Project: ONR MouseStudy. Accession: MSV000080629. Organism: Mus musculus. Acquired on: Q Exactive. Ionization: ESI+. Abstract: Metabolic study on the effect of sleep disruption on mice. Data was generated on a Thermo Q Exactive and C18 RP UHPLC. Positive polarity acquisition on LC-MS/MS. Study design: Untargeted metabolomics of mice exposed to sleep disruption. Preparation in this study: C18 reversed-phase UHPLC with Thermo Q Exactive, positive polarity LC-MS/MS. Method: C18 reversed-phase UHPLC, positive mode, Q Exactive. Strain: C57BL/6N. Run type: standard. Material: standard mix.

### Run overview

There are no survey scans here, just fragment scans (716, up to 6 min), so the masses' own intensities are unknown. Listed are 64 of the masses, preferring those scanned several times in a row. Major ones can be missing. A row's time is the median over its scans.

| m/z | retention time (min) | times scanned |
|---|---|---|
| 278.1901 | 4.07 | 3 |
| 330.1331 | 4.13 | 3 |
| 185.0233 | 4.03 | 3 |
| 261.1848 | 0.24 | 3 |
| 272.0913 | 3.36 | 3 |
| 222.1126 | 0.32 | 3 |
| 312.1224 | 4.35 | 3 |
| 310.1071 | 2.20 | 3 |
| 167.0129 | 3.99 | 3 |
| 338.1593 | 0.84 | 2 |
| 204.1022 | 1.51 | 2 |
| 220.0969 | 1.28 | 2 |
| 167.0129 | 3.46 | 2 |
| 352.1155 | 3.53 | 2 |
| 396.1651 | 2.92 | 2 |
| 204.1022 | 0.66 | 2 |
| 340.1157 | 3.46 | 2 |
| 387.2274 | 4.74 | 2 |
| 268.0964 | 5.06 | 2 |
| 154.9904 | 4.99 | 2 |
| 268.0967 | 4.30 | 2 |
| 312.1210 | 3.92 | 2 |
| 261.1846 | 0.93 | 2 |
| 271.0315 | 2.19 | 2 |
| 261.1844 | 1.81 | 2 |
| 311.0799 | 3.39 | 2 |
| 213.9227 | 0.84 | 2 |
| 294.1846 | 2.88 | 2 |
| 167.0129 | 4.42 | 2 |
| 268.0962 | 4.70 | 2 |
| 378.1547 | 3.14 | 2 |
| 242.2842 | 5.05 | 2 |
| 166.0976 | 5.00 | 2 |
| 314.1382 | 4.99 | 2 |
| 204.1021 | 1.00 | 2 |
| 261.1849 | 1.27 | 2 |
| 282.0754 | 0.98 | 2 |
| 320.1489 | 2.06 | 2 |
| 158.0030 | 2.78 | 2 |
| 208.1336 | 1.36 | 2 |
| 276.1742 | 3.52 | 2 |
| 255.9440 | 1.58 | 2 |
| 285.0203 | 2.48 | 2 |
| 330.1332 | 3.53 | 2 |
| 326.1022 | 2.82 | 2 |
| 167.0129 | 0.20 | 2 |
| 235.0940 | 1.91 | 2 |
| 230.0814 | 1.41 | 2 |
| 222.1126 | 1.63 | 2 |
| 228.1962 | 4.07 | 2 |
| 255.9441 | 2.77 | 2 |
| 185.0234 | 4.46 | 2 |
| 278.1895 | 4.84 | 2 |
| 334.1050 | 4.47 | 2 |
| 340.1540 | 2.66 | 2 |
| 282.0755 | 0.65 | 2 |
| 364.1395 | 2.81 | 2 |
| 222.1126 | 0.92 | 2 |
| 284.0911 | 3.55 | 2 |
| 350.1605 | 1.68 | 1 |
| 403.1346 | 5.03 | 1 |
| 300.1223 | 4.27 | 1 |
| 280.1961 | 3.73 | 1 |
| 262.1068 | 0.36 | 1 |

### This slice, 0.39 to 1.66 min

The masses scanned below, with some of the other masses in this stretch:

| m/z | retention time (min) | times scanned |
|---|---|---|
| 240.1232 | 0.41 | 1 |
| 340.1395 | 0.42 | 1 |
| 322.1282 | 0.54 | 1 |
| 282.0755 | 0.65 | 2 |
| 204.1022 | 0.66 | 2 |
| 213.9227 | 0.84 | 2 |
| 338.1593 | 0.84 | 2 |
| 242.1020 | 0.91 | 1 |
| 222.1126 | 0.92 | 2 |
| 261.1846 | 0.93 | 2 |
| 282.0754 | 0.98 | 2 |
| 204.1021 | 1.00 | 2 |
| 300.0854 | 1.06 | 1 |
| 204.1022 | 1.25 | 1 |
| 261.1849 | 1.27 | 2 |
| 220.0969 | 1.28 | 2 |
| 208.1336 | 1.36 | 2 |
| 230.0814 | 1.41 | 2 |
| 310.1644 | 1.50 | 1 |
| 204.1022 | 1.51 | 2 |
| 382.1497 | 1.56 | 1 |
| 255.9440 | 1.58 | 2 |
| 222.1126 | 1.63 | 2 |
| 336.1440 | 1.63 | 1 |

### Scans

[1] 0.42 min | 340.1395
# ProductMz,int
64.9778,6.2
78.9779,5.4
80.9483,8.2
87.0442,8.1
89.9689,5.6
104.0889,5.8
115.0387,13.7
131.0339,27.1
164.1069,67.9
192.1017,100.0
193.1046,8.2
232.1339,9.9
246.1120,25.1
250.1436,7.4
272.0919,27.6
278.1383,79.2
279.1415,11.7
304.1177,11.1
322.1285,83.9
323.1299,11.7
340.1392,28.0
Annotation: Tentative composition C16H22NO7+.
Peaks:
- 87.0442 = C4H7O2+
- 115.0387 = C5H7O3+
- 131.0339 = C5H7O4+
- 164.1069 = C10H14NO+
- 192.1017 = C11H14NO2+
- 232.1339 = C14H18NO2+
- 246.1120 = C14H16NO3+
- 250.1436 = C14H20NO3+
- 272.0919 = C15H14NO4+
- 278.1383 = C15H20NO4+
- 304.1177 = C16H18NO5+
- 322.1285 = C16H20NO6+
- 340.1392 = C16H22NO7+ (precursor)

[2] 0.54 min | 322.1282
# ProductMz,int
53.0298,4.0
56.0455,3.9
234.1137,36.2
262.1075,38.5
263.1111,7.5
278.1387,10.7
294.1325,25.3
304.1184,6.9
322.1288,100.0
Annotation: Likely formula C16H19NO6 ([M+H]+, ion C16H20NO6+).
Peaks:
- 234.1137 = C13H16NO3+
- 262.1075 = C14H16NO4+
- 278.1387 = C15H20NO4+
- 294.1325 = C15H20NO5+
- 304.1184 = C16H18NO5+
- 322.1288 = C16H20NO6+ (precursor)

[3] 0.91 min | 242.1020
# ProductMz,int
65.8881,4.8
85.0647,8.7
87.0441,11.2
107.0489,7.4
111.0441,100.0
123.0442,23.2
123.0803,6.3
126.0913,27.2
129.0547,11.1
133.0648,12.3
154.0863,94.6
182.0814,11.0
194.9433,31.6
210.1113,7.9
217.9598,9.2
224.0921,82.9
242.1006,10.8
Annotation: Likely formula C11H15NO5 ([M+H]+, ion C11H16NO5+).
Peaks:
- 85.0647 = C5H9O+
- 87.0441 = C4H7O2+
- 107.0489 = C7H7O+
- 111.0441 = C6H7O2+
- 123.0442 = C7H7O2+
- 123.0803 = C8H11O+
- 126.0913 = C7H12NO+
- 129.0547 = C6H9O3+
- 133.0648 = C9H9O+
- 154.0863 = C8H12NO2+
- 182.0814 = C9H12NO3+
- 224.0921 = C11H14NO4+
- 242.1006 = C11H16NO5+ (precursor)

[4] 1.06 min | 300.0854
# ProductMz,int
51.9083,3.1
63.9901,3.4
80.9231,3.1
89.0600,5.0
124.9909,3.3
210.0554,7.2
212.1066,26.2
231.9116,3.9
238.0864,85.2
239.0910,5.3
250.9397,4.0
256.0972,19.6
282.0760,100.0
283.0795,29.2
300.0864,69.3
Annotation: Likely formula C16H13NO5 ([M+H]+, ion C16H14NO5+).
Peaks:
- 210.0554 = C13H8NO2+
- 212.1066 = C14H14NO+
- 238.0864 = C15H12NO2+
- 256.0972 = C15H14NO3+
- 282.0760 = C16H12NO4+
- 300.0864 = C16H14NO5+ (precursor)

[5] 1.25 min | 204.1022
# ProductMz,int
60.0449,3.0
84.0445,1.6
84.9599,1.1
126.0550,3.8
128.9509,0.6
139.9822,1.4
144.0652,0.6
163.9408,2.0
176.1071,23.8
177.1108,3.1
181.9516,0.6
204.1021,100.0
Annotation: The ion is C12H14NO2+.
Peaks:
- 60.0449 = C2H6NO+
- 84.0445 = C4H6NO+
- 126.0550 = C6H8NO2+
- 176.1071 = C11H14NO+
- 204.1021 = C12H14NO2+ (precursor)

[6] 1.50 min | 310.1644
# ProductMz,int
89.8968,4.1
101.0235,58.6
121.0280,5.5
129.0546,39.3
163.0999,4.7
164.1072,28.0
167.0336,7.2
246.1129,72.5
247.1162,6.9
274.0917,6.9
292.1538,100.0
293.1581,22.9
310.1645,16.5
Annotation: The ion is C16H24NO5+.
Peaks:
- 101.0235 = C4H5O3+
- 121.0280 = C7H5O2+
- 129.0546 = C6H9O3+
- 164.1072 = C10H14NO+
- 167.0336 = C8H7O4+
- 246.1129 = C14H16NO3+
- 292.1538 = C16H22NO4+
- 310.1645 = C16H24NO5+ (precursor)

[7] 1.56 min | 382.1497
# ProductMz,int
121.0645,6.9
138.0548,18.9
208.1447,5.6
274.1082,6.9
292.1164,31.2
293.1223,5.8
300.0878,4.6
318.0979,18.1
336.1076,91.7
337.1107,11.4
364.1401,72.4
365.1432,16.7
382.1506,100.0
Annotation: Likely formula C18H23NO8 ([M+H]+, ion C18H24NO8+).
Peaks:
- 121.0645 = C8H9O+
- 138.0548 = C7H8NO2+
- 274.1082 = C15H16NO4+
- 292.1164 = C15H18NO5+
- 300.0878 = C16H14NO5+
- 318.0979 = C16H16NO6+
- 336.1076 = C16H18NO7+
- 364.1401 = C18H22NO7+
- 382.1506 = C18H24NO8+ (precursor)

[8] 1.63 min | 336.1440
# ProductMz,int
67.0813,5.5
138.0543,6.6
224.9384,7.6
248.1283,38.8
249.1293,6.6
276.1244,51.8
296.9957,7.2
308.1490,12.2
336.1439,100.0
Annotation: The ion is C17H22NO6+.
Peaks:
- 138.0543 = C7H8NO2+
- 248.1283 = C14H18NO3+
- 276.1244 = C15H18NO4+
- 308.1490 = C16H22NO5+
- 336.1439 = C17H22NO6+ (precursor)

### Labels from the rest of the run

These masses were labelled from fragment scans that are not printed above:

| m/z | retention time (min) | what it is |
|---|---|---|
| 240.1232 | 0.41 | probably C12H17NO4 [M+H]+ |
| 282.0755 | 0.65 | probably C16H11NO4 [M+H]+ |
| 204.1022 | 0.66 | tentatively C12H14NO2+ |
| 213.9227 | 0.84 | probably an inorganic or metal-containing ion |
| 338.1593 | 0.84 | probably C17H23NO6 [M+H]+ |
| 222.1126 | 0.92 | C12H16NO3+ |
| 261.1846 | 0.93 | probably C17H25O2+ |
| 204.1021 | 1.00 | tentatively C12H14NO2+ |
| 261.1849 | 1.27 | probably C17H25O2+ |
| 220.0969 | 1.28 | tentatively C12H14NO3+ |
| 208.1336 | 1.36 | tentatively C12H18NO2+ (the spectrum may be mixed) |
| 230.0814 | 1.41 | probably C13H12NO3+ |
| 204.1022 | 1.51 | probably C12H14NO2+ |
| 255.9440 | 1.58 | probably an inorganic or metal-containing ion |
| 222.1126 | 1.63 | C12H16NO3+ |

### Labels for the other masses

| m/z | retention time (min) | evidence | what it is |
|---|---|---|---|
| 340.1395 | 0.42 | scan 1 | tentatively C16H22NO7+ |
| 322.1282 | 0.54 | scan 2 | probably C16H19NO6 [M+H]+ |
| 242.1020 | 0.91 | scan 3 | probably C11H15NO5 [M+H]+ |
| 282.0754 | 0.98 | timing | probably [M+H-H2O]+ of the molecule that gives 300.0854 (C16H13NO5) |
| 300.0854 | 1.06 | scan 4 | probably C16H13NO5 [M+H]+ |
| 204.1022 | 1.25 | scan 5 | C12H14NO2+ |
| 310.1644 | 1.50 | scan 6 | C16H24NO5+ |
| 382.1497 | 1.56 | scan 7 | probably C18H23NO8 [M+H]+ |
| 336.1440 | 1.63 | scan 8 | C17H22NO6+ |

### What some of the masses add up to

- At 1.06 min, 2 masses probably come from one molecule, C16H13NO5: 300.0854 [M+H]+ and 282.0754 [M+H-H2O]+.